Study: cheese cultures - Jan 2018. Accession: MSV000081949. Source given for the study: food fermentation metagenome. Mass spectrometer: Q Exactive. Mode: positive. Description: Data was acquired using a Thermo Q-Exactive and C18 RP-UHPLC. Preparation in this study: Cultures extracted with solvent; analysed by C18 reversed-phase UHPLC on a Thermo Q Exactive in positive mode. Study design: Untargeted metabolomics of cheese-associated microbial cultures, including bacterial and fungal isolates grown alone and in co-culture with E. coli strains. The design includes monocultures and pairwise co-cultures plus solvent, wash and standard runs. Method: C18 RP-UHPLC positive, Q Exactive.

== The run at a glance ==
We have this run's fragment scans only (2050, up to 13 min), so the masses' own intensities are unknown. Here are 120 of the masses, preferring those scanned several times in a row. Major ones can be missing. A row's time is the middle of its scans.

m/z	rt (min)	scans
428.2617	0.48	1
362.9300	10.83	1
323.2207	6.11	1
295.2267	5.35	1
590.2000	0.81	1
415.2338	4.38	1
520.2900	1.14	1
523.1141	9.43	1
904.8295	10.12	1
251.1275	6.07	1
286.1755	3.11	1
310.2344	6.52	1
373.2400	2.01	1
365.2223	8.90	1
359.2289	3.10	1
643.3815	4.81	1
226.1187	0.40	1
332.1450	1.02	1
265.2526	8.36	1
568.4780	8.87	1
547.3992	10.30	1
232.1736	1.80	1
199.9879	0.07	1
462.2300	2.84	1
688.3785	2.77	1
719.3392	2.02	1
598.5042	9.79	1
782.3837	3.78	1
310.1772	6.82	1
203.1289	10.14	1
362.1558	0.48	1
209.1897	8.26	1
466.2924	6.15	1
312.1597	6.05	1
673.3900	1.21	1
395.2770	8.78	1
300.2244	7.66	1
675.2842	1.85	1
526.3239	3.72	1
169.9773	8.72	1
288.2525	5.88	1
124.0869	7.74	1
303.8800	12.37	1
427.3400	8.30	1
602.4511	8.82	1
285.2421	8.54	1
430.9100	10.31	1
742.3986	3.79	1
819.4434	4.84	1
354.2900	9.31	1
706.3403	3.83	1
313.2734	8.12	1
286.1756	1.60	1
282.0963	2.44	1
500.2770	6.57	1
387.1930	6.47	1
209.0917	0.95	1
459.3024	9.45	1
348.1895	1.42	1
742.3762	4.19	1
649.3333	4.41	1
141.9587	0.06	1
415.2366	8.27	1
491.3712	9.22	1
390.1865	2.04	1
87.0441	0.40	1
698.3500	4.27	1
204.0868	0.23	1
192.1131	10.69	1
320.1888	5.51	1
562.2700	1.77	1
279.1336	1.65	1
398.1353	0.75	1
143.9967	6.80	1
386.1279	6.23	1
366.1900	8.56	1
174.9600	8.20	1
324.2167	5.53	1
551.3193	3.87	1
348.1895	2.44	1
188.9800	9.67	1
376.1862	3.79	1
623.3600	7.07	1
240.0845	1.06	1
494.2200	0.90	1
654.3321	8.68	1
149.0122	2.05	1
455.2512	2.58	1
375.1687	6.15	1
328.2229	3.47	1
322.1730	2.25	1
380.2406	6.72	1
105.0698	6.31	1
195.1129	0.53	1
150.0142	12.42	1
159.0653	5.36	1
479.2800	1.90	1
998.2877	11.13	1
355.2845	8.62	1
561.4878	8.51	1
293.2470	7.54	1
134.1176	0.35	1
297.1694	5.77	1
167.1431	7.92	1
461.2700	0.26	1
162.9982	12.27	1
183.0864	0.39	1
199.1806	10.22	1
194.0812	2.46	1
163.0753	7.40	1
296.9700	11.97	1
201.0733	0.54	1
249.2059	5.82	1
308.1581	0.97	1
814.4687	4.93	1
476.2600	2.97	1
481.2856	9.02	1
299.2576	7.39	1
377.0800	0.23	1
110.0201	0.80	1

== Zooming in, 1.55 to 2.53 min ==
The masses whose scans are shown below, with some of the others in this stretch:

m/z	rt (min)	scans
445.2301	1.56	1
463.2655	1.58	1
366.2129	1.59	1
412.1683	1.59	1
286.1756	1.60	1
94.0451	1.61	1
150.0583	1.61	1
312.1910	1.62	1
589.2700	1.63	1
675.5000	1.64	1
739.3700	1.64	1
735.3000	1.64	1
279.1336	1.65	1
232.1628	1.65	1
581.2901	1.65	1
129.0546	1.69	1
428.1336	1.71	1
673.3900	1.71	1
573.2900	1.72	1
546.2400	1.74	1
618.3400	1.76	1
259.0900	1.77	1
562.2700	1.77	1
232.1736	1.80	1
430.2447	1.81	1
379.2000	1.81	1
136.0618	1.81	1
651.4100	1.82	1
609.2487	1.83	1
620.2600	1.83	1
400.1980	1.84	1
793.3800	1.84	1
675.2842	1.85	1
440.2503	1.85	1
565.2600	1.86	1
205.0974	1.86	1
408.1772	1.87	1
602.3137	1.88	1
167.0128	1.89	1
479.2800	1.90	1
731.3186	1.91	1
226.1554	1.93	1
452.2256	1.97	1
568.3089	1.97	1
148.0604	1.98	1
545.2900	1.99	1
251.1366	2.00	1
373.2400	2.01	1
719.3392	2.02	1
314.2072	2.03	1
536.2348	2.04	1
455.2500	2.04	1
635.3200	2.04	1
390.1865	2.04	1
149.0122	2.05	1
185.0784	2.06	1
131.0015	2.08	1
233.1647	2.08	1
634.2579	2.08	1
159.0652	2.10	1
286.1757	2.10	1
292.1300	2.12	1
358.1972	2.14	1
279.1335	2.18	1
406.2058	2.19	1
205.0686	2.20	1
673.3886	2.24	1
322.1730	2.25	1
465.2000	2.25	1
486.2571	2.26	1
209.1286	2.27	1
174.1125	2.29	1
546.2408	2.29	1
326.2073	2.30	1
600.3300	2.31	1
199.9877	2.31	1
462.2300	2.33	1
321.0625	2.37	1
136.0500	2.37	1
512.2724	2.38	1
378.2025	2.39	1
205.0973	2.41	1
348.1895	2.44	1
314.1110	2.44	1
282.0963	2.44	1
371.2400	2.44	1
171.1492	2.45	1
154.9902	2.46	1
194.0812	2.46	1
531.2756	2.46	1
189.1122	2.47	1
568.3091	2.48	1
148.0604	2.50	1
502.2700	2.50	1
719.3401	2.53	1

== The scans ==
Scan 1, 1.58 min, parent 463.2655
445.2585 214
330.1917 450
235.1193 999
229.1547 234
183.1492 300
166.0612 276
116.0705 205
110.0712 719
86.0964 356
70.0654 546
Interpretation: Ion formula probably C22H35N6O5+. Estimated probability 0.75.
Fragment ions:
  70.0654: C4H8N+
  86.0964: C5H12N+
  110.0712: C5H8N3+
  116.0705: C5H10NO2+
  166.0612: C7H8N3O2+
  183.1492: C10H19N2O+
  229.1547: C11H21N2O3+
  235.1193: C11H15N4O2+
  330.1917: C17H24N5O2+

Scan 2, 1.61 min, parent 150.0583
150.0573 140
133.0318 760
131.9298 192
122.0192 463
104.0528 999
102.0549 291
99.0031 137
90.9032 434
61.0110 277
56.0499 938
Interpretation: [M+H]+ of C5H11NO2S; a weak lead is Methionine, CSCCC(N)C(=O)O or something close to it. Estimated probability 0.70. Likely class: Carboxylic acids and derivatives.
Structure candidates for C5H11NO2S [M+H]+, most likely first:
  Methionine, CSCCC(N)C(=O)O, p=0.45
  not listed, p=0.55
Fragment ions:
  56.0499: C3H6N+ (C2H6O2S lost)
  61.0110: C2H5S+ (C3H7NO2 lost)
  102.0549: C4H8NO2+ (CH4S lost)
  104.0528: C4H10NS+ (CH2O2 lost)
  133.0318: C5H9O2S+ (NH3 lost)
  150.0573: precursor

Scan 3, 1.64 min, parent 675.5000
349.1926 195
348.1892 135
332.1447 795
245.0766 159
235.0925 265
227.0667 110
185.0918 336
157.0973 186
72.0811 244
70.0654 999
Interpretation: Low-mass fragments fit 157.0973 C7H13N2O2+, 72.0811 C4H10N+, 70.0654 C4H8N+. Often a marker: 70.0654 (proline immonium); isomers are possible.

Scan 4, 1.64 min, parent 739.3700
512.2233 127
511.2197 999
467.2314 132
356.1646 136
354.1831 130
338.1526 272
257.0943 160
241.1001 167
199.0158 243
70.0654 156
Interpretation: Low-mass fragments fit 70.0654 C4H8N+. Often a marker: 70.0654 (proline immonium); isomers are possible.

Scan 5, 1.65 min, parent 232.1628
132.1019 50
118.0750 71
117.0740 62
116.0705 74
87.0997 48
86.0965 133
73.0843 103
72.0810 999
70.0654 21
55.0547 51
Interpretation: Not annotated.

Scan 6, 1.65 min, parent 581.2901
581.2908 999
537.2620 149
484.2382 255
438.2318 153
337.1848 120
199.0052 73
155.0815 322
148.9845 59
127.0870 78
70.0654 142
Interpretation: Low-mass fragments fit 155.0815 C7H11N2O2+, 127.0870 C6H11N2O+, 70.0654 C4H8N+. Often a marker: 70.0654 (proline immonium); isomers are possible. Tentative formulas, best first: C24H42N6NaO9+ 0.10.

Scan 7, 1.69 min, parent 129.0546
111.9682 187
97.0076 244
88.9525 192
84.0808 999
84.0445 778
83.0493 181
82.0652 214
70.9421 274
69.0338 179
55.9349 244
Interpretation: Precursor loses CH2O2 to 83.0493, C2H4O2 to 69.0338. Low-mass fragments fit 84.0445 C4H6NO+, 83.0493 C5H7O+, 69.0338 C4H5O+. Often a marker: 84.0445 (glutamate or glutamine fragment); isomers are possible.

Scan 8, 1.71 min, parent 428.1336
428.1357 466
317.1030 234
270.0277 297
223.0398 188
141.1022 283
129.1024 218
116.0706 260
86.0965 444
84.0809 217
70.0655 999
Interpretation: Low-mass fragments fit 141.1022 C7H13N2O+, 129.1024 C6H13N2O+, 116.0706 C5H10NO2+, 86.0965 C5H12N+, 84.0809 C5H10N+, 70.0655 C4H8N+. Often a marker: 86.0965 (leucine or isoleucine immonium), 84.0809 (lysine or pipecolate immonium), 70.0655 (proline immonium); isomers are possible.

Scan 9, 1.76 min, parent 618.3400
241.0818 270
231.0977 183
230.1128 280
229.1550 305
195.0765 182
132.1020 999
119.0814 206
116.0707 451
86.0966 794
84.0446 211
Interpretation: Low-mass fragments fit 132.1020 C6H14NO2+, 119.0814 C4H11N2O2+, 116.0707 C5H10NO2+, 86.0966 C5H12N+, 84.0446 C4H6NO+. Often a marker: 86.0966 (leucine or isoleucine immonium), 84.0446 (glutamate or glutamine fragment); isomers are possible.

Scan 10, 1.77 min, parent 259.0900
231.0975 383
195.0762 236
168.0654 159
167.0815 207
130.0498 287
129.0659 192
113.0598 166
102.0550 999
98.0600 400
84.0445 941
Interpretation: Tentative formulas, best first: C8H16N2NaO6+ 0.57. The first would be C8H16N2O6 as [M+Na]+. Assuming C8H16N2NaO6+: fragments: 168.0654 C8H10NO3+, 167.0815 C8H11N2O2+, 130.0498 C5H8NO3+, 129.0659 C5H9N2O2+, 113.0598 C6H9O2+, 102.0550 C4H8NO2+, 98.0600 C5H8NO+, 84.0445 C4H6NO+.

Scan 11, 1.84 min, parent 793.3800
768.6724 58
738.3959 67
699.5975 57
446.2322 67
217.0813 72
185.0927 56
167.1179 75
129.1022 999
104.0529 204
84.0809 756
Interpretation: Low-mass fragments fit 167.1179 C9H15N2O+, 129.1022 C6H13N2O+, 84.0809 C5H10N+. Often a marker: 84.0809 (lysine or pipecolate immonium); isomers are possible.

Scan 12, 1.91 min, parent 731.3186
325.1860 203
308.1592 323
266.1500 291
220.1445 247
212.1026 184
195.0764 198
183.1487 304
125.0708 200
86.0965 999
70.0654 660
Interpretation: Low-mass fragments fit 125.0708 C6H9N2O+, 86.0965 C5H12N+, 70.0654 C4H8N+. Often a marker: 86.0965 (leucine or isoleucine immonium), 70.0654 (proline immonium); isomers are possible. Tentative formulas, best first: C28H51N4O18+ 0.23.

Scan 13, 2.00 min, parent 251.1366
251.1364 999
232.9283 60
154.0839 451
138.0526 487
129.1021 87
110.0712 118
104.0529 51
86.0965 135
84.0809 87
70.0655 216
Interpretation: Ion formula probably C11H20N2NaO3+. Estimated probability 0.72.
Fragment ions:
  70.0655: C4H8N+
  84.0809: C5H10N+
  86.0965: C5H12N+
  129.1021: C6H13N2O+
  138.0526: C5H9NNaO2+
  154.0839: C6H13NNaO2+ (C5H7NO lost)
  251.1364: precursor

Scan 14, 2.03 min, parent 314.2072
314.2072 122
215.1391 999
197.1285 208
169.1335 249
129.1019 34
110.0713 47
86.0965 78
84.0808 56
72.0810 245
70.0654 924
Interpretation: C15H28N3O4+; most likely C15H27N3O4 as [M+H]+. No structure assigned. Estimated probability 0.99.
Structure candidates for C15H27N3O4 [M+H]+, most likely first:
  Val-Pro-Val, CC(C)C(N)C(=O)N1CCCC1C(=O)NC(C(=O)O)C(C)C, p=0.22
  Pro-Val-Val, CC(C)C(NC(=O)C(NC(=O)C1CCCN1)C(C)C)C(=O)O, p=0.08
  Val-Val-Pro, CC(C)C(N)C(=O)NC(C(=O)N1CCCC1C(=O)O)C(C)C, p=0.06
  not listed, p=0.64
Fragment ions:
  70.0654: C4H8N+
  72.0810: C4H10N+
  84.0808: C5H10N+
  86.0965: C5H12N+
  110.0713: C5H8N3+
  169.1335: C9H17N2O+
  197.1285: C10H17N2O2+
  215.1391: C10H19N2O3+ (C5H9NO lost)
  314.2072: precursor

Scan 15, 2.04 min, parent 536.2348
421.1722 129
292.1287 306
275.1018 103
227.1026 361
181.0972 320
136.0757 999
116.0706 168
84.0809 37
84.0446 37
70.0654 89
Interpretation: C24H34N5O9+; most likely C24H33N5O9 as [M+H]+. No structure assigned. Estimated probability 0.97.
Structure candidates for C24H33N5O9 [M+H]+, most likely first:
  NC(=O)CCC(NC(=O)C(N)Cc1ccc(O)cc1)C(=O)NC(CCC(=O)O)C(=O)N1CCCC1C(=O)O (in silico), p=0.23
  not listed, p=0.77
Fragment ions:
  70.0654: C4H8N+
  116.0706: C5H10NO2+
  136.0757: C8H10NO+
  181.0972: C9H13N2O2+
  227.1026: C10H15N2O4+
  275.1018: C14H15N2O4+
  292.1287: C14H18N3O4+
  421.1722: C19H25N4O7+

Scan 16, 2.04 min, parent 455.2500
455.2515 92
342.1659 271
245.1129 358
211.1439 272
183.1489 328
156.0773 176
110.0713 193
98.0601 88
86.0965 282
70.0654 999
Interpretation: C21H35N4O7+; most likely C21H34N4O7 as [M+H]+. No structure assigned. Estimated probability 0.99. Likely class: Polypeptides.
Structure candidates for C21H34N4O7 [M+H]+, most likely first:
  CC(C)CC(N)C(=O)N1CCCC1C(=O)N1CCCC1C(=O)NC(CCC(=O)O)C(=O)O (in silico), p=0.09
  CCC(C)C(N)C(=O)N1CCCC1C(=O)N1CCCC1C(=O)NC(CCC(=O)O)C(=O)O (in silico), p=0.09
  not listed, p=0.82
Fragment ions:
  70.0654: C4H8N+
  86.0965: C5H12N+
  98.0601: C5H8NO+
  110.0713: C5H8N3+
  156.0773: C6H10N3O2+
  183.1489: C10H19N2O+
  211.1439: C11H19N2O2+
  245.1129: C10H17N2O5+
  342.1659: C15H24N3O6+
  455.2515: precursor

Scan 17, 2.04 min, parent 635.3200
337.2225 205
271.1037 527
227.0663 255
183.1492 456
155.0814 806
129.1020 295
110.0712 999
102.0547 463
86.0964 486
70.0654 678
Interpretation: Low-mass fragments fit 155.0814 C7H11N2O2+, 110.0712 C5H8N3+, 102.0547 C4H8NO2+, 86.0964 C5H12N+, 70.0654 C4H8N+. Often a marker: 110.0712 (histidine immonium), 86.0964 (leucine or isoleucine immonium), 70.0654 (proline immonium); isomers are possible.

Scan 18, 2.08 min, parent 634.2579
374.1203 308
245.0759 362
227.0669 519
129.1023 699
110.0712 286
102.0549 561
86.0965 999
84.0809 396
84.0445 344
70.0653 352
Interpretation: C25H40N5O14+; most likely C25H39N5O14 as [M+H]+. No structure assigned. Estimated probability 0.88.
Structure candidates for C25H39N5O14 [M+H]+, most likely first:
  CC(C)CC(NC(=O)C(CCC(=O)O)NC(=O)C(CC(=O)O)NC(=O)C(N)CCC(=O)O)C(=O)NC(CCC(=O)O)C(=O)O (in silico), p=0.12
  CC(C)CC(NC(=O)C(CCC(=O)O)NC(=O)C(CCC(=O)O)NC(=O)C(CCC(=O)O)NC(=O)C(N)CC(=O)O)C(=O)O, p=0.04
  not listed, p=0.84
Fragment ions:
  70.0653: C4H8N+
  84.0445: C4H6NO+
  84.0809: C5H10N+
  86.0965: C5H12N+
  102.0549: C4H8NO2+
  110.0712: C5H8N3+
  129.1023: C6H13N2O+
  227.0669: C9H11N2O5+
  245.0759: C9H13N2O6+
  374.1203: C14H20N3O9+

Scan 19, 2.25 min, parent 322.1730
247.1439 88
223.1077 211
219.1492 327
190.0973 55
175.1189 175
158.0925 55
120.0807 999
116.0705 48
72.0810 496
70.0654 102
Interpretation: Ion formula probably C14H25N3NaO4+. Another ion of the same compound would help confirm this. Estimated probability 0.64.
Fragment ions:
  70.0654: C4H8N+
  72.0810: C4H10N+
  116.0705: C5H10NO2+
  120.0807: C8H10N+
  158.0925: C6H12N3O2+
  219.1492: C13H19N2O+
  223.1077: C11H15N2O3+
  247.1439: C14H19N2O2+

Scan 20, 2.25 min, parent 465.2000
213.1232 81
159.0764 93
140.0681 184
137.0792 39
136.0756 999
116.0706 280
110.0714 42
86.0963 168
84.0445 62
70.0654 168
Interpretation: The ion is C21H29N4O8+. Estimated probability 1.00.
Fragment ions:
  70.0654: C4H8N+
  84.0445: C4H6NO+
  86.0963: C5H12N+
  110.0714: C5H8N3+
  116.0706: C5H10NO2+
  136.0756: C8H10NO+
  159.0764: C6H11N2O3+
  213.1232: C10H17N2O3+

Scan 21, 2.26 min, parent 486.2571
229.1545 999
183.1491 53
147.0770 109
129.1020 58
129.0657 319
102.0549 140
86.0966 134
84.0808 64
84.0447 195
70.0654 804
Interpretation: The ion is C21H36N5O8+. Estimated probability 1.00.
Fragment ions:
  70.0654: C4H8N+
  84.0447: C4H6NO+
  84.0808: C5H10N+
  86.0966: C5H12N+
  102.0549: C4H8NO2+
  129.0657: C5H9N2O2+
  129.1020: C6H13N2O+
  147.0770: C5H11N2O3+
  183.1491: C10H19N2O+
  229.1545: C11H21N2O3+

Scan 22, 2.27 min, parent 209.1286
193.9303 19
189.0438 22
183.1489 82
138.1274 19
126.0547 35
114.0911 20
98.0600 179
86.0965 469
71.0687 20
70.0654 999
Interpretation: The ion is C11H17N2O2+. Estimated probability 0.99.
Fragment ions:
  70.0654: C4H8N+
  86.0965: C5H12N+
  98.0600: C5H8NO+

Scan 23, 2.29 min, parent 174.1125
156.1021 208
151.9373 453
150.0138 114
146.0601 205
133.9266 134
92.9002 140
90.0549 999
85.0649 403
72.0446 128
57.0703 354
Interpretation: C8H16NO3+; most likely C8H15NO3 as [M+H]+. No structure assigned. Estimated probability 0.96.
Fragment ions:
  57.0703: C4H9+
  72.0446: C3H6NO+
  85.0649: C5H9O+ (C3H7NO2 lost)
  90.0549: C3H8NO2+ (C5H8O lost)
  156.1021: C8H14NO2+ (H2O lost)

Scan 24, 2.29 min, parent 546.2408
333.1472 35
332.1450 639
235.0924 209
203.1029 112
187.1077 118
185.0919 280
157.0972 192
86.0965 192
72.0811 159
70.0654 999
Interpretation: Ion formula probably C22H36N5O11+. The call may need more than this one scan. Estimated probability 0.66.
Structure candidates for C22H35N5O11 [M+H]+, most likely first:
  CC(C)C(NC(=O)C(N)CC(=O)O)C(=O)N1CCCC1C(=O)NC(CO)C(=O)NC(CCC(=O)O)C(=O)O (in silico), p=0.14
  not listed, p=0.86
Fragment ions:
  70.0654: C4H8N+
  72.0811: C4H10N+
  86.0965: C5H12N+
  157.0972: C7H13N2O2+
  185.0919: C8H13N2O3+
  187.1077: C8H15N2O3+
  203.1029: C8H15N2O4+
  235.0924: C8H15N2O6+
  332.1450: C13H22N3O7+

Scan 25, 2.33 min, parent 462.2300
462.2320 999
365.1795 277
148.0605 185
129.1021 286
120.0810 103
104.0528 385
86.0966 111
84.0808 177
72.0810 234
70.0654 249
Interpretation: C20H33N5NaO6+; most likely C20H33N5O6 as [M+Na]+. No structure assigned. Another ion of the same compound would help confirm this. Estimated probability 0.70.
Fragment ions:
  70.0654: C4H8N+
  72.0810: C4H10N+
  84.0808: C5H10N+
  86.0966: C5H12N+
  120.0810: C8H10N+
  129.1021: C6H13N2O+
  148.0605: C5H10NO4+
  365.1795: C15H26N4NaO5+ (C5H7NO lost)
  462.2320: precursor

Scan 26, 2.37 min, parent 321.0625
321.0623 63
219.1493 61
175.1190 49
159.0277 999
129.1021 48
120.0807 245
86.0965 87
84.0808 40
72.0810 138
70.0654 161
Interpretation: [M+Na]+ of C11H14N4O4S; a weak lead is 5'-Methylthioinosine, CSCC1OC(n2cnc3c(=O)[nH]cnc32)C(O)C1O or something close to it. Estimated probability 0.57.
Structure candidates for C11H14N4O4S [M+Na]+, most likely first:
  5'-Methylthioinosine, CSCC1OC(n2cnc3c(=O)[nH]cnc32)C(O)C1O, p=0.24
  CC1(n2cnc3c(=O)[nH]cnc32)OC(CO)C(O)C1S, p=0.06
  not listed, p=0.70
Fragment ions:
  70.0654: C4H8N+
  72.0810: C4H10N+
  86.0965: C5H12N+
  120.0807: C8H10N+
  159.0277: C5H4N4NaO+
  321.0623: precursor

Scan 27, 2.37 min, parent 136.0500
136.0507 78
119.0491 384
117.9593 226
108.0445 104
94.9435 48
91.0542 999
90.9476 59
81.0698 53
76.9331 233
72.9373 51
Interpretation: Low-mass fragments fit 108.0445 C6H6NO+, 91.0542 C7H7+, 81.0698 C6H9+. Often a marker: 91.0542 (benzyl or tropylium); isomers are possible.

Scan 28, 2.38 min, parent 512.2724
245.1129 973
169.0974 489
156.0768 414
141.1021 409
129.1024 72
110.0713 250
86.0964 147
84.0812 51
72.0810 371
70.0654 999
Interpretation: C23H38N5O8+; most likely C23H37N5O8 as [M+H]+. No structure assigned. Estimated probability 0.96.
Structure candidates for C23H37N5O8 [M+H]+, most likely first:
  CC(N)C(=O)N1CCCC1C(=O)NC(C(=O)N1CCCC1C(=O)NC(CCC(=O)O)C(=O)O)C(C)C (in silico), p=0.15
  not listed, p=0.85
Fragment ions:
  70.0654: C4H8N+
  72.0810: C4H10N+
  84.0812: C5H10N+
  86.0964: C5H12N+
  110.0713: C5H8N3+
  129.1024: C6H13N2O+
  141.1021: C7H13N2O+
  156.0768: C6H10N3O2+
  169.0974: C8H13N2O2+
  245.1129: C10H17N2O5+

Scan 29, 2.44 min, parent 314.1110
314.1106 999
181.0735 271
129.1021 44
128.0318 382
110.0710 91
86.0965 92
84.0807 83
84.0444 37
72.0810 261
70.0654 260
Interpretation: C14H17N3NaO4+; most likely C14H17N3O4 as [M+Na]+. No structure assigned. Estimated probability 0.98.
Structure candidates for C14H17N3O4 [M+Na]+, most likely first:
  NC(CO)C(=O)NC(Cc1c[nH]c2ccccc12)C(=O)O, p=0.28
  Trp-Ser, NC(Cc1c[nH]c2ccccc12)C(=O)NC(CO)C(=O)O, p=0.22
  not listed, p=0.50
Fragment ions:
  70.0654: C4H8N+
  72.0810: C4H10N+
  84.0444: C4H6NO+
  84.0807: C5H10N+
  86.0965: C5H12N+
  110.0710: C5H8N3+
  128.0318: C3H7NNaO3+
  129.1021: C6H13N2O+
  181.0735: C10H10N2Na+
  314.1106: precursor

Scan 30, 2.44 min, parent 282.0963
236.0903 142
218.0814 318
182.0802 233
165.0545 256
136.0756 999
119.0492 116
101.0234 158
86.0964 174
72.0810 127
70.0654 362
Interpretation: Likely O=C(O)CCC(=O)NC(Cc1ccc(O)cc1)C(=O)O (C13H15NO6, [M+H]+). Estimated probability 0.72.
Structure candidates for C13H15NO6 [M+H]+, most likely first:
  O=C(O)CCC(=O)NC(Cc1ccc(O)cc1)C(=O)O, p=0.72
  not listed, p=0.28
Fragment ions:
  70.0654: C4H8N+
  72.0810: C4H10N+
  86.0964: C5H12N+
  101.0234: C4H5O3+ (*C(=O)CCC(=O)O)
  119.0492: C8H7O+
  136.0756: C8H10NO+ tyrosine immonium
  165.0545: C9H9O3+ (*C(Cc1ccc(O)cc1)C(=O)O)
  182.0802: C9H12NO3+ (*NC(Cc1ccc(O)cc1)C(=O)O)
  218.0814: C12H12NO3+ (CH2O2 + H2O lost)

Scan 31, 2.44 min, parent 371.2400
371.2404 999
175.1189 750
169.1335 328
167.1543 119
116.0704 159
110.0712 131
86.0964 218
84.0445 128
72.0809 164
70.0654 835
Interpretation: [M+H]+ of C16H30N6O4; a weak lead is prolylvalylarginine, CC(C)C(NC(=O)C1CCCN1)C(=O)NC(CCCN=C(N)N)C(=O)O or something close to it. Estimated probability 0.63.
Fragment ions:
  70.0654: C4H8N+
  72.0809: C4H10N+
  84.0445: C4H6NO+
  86.0964: C5H12N+
  110.0712: C5H8N3+
  116.0704: C5H10NO2+
  167.1543: C10H19N2+
  169.1335: C9H17N2O+
  175.1189: C6H15N4O2+
  371.2404: precursor

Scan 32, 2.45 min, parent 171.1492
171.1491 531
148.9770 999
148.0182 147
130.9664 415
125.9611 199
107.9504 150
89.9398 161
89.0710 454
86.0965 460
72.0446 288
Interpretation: Ion formula probably C9H19N2O+. Some main peaks are unassigned, so the spectrum may be mixed.

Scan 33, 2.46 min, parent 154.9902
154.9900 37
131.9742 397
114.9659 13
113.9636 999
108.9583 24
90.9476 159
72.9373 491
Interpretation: Likely inorganic or metal-containing ion. Estimated probability 0.80.

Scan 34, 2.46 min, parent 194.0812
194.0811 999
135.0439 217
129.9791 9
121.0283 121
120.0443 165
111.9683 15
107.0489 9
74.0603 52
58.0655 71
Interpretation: The ion is C10H12NO3+. Estimated probability 0.99.
Structure candidates for C10H11NO3 [M+H]+, most likely first:
  Nocazoline A, OCC1COC(c2ccccc2O)=N1, p=0.17
  2-hydroxy-N-(oxetan-3-yl)benzamide, O=C(NC1COC1)c1ccccc1O, p=0.06
  not listed, p=0.77
Fragment ions:
  58.0655: C3H8N+
  74.0603: C3H8NO+
  107.0489: C7H7O+ (C3H5NO2 lost)
  120.0443: C7H6NO+ (C3H6O2 lost)
  121.0283: C7H5O2+ (C3H7NO lost)
  135.0439: C8H7O2+ (C2H5NO lost)
  194.0811: precursor

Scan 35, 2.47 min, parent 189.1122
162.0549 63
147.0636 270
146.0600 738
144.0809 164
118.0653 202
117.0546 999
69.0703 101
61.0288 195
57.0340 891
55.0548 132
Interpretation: Ion formula probably C9H17O4+. The call may need more than this one scan. Estimated probability 0.73.
Fragment ions:
  55.0548: C4H7+
  57.0340: C3H5O+
  61.0288: C2H5O2+
  69.0703: C5H9+
  117.0546: C5H9O3+ (C4H8O lost)

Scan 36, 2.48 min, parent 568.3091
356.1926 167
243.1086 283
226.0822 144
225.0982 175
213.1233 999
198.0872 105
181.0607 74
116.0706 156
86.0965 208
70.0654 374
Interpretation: [M+H]+ of C25H41N7O8; a weak lead is CCC(C)C(NC(=O)C(CC(N)=O)NC(=O)C(N)CCC(N)=O)C(=O)N1CCCC1C(=O)N1CCCC1C(=O)O or something close to it. Estimated probability 0.52.
Structure candidates for C25H41N7O8 [M+H]+, most likely first:
  CCC(C)C(NC(=O)C(CC(N)=O)NC(=O)C(N)CCC(N)=O)C(=O)N1CCCC1C(=O)N1CCCC1C(=O)O, p=0.22
  CC(C)CC(NC(=O)C(CC(N)=O)NC(=O)C(N)CCC(N)=O)C(=O)N1CCCC1C(=O)N1CCCC1C(=O)O (in silico), p=0.04
  not listed, p=0.74
Fragment ions:
  70.0654: C4H8N+
  86.0965: C5H12N+
  116.0706: C5H10NO2+
  181.0607: C8H9N2O3+
  198.0872: C8H12N3O3+
  213.1233: C10H17N2O3+
  225.0982: C9H13N4O3+
  226.0822: C9H12N3O4+
  243.1086: C9H15N4O4+
  356.1926: C15H26N5O5+

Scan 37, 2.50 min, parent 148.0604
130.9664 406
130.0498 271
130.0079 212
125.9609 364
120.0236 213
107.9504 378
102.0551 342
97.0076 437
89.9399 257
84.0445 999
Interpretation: Likely glutamic acid, NC(CCC(=O)O)C(=O)O or a close isomer (C5H9NO4, [M+H]+). Some main peaks are unassigned, so the spectrum may be mixed.

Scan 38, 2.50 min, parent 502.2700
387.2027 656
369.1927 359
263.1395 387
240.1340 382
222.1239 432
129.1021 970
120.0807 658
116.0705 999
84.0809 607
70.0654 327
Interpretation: Low-mass fragments fit 129.1021 C6H13N2O+, 120.0807 C8H10N+, 116.0705 C5H10NO2+, 84.0809 C5H10N+, 70.0654 C4H8N+. Often a marker: 120.0807 (phenylalanine immonium), 84.0809 (lysine or pipecolate immonium), 70.0654 (proline immonium); isomers are possible. Tentative formulas, best first: C22H40N5O6S+ 0.09.

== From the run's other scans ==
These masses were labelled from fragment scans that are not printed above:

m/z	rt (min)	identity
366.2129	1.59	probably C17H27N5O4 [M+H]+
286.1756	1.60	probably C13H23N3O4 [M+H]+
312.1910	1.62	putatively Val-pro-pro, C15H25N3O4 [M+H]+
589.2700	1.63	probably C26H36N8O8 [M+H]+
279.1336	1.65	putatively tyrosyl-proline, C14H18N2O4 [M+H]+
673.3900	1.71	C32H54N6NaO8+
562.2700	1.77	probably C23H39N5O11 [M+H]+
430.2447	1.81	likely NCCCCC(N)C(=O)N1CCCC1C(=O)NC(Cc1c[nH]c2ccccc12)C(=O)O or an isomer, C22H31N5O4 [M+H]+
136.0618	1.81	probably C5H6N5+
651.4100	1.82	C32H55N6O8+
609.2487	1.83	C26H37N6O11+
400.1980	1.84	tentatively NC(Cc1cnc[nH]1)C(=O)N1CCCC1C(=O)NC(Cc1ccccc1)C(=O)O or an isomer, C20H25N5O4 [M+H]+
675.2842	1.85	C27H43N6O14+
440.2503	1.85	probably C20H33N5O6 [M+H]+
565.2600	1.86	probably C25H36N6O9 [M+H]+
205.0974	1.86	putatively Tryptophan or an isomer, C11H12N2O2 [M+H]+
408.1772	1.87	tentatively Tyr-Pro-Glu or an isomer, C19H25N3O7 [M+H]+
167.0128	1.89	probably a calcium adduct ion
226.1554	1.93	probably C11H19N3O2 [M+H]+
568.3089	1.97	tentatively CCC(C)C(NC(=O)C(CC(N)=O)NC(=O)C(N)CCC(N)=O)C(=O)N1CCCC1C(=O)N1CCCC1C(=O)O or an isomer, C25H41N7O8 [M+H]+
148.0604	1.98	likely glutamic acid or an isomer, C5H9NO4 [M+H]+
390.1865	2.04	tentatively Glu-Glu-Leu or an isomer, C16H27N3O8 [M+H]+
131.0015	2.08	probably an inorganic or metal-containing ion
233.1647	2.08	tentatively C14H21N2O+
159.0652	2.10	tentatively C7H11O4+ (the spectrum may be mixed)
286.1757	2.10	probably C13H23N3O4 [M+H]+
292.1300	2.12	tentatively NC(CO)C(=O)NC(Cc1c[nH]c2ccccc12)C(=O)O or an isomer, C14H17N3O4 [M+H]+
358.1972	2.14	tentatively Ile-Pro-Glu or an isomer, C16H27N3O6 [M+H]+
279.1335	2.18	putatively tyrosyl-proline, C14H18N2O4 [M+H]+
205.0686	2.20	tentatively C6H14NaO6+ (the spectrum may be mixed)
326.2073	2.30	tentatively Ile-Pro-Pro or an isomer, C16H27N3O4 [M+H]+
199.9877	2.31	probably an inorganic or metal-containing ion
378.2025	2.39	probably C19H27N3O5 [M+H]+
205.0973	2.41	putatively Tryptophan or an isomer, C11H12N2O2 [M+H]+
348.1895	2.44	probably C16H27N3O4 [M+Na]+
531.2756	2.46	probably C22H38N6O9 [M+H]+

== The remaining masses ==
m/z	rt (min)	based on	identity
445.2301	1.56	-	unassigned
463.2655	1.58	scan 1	tentatively C22H35N6O5+
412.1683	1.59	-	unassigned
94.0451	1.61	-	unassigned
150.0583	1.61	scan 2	tentatively Methionine or an isomer, C5H11NO2S [M+H]+
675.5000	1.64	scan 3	unassigned
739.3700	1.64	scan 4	unassigned
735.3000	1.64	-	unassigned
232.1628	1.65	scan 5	unassigned
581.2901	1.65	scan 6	unassigned
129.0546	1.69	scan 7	unassigned
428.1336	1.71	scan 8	unassigned
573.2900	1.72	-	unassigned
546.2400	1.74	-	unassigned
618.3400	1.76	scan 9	unassigned
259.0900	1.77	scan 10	unassigned
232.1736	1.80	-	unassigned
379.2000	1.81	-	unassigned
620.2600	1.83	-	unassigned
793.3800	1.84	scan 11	unassigned
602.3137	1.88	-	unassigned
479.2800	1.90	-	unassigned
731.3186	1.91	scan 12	unassigned
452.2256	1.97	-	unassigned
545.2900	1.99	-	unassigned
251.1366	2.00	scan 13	tentatively C11H20N2NaO3+
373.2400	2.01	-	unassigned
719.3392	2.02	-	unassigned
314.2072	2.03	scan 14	probably C15H27N3O4 [M+H]+
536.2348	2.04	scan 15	probably C24H33N5O9 [M+H]+
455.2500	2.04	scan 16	probably C21H34N4O7 [M+H]+
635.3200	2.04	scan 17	unassigned
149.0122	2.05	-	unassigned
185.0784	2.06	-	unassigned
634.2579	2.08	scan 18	probably C25H39N5O14 [M+H]+
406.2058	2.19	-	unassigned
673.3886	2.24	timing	probably [2M+Na]+ of the molecule that gives 326.2073 (tentatively Ile-Pro-Pro or an isomer)
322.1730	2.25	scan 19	tentatively C14H25N3NaO4+
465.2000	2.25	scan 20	C21H29N4O8+
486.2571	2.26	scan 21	C21H36N5O8+
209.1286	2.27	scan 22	C11H17N2O2+
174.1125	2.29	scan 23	probably C8H15NO3 [M+H]+
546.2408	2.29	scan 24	tentatively C22H36N5O11+
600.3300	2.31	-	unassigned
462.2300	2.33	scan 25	probably C20H33N5O6 [M+Na]+
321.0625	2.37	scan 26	tentatively 5'-Methylthioinosine or an isomer, C11H14N4O4S [M+Na]+
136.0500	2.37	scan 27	unassigned
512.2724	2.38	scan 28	probably C23H37N5O8 [M+H]+
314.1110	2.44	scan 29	probably C14H17N3O4 [M+Na]+
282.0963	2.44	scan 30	likely O=C(O)CCC(=O)NC(Cc1ccc(O)cc1)C(=O)O, C13H15NO6 [M+H]+
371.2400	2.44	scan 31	tentatively prolylvalylarginine or an isomer, C16H30N6O4 [M+H]+
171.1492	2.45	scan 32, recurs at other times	tentatively C9H19N2O+ (the spectrum may be mixed) (perhaps background, or a peak's tail)
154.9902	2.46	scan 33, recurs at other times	probably an inorganic or metal-containing ion (perhaps background, or a peak's tail)
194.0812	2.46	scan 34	C10H12NO3+
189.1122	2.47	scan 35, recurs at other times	tentatively C9H17O4+ (perhaps background, or a peak's tail)
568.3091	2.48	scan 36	tentatively CCC(C)C(NC(=O)C(CC(N)=O)NC(=O)C(N)CCC(N)=O)C(=O)N1CCCC1C(=O)N1CCCC1C(=O)O or an isomer, C25H41N7O8 [M+H]+
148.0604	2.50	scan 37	likely glutamic acid or an isomer, C5H9NO4 [M+H]+ (the spectrum may be mixed)
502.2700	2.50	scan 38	unassigned
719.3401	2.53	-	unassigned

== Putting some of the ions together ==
- At 2.30 min, 2 masses probably come from one molecule, tentatively Ile-Pro-Pro or an isomer (C16H27N3O4): 326.2073 [M+H]+ and 673.3886 [2M+Na]+.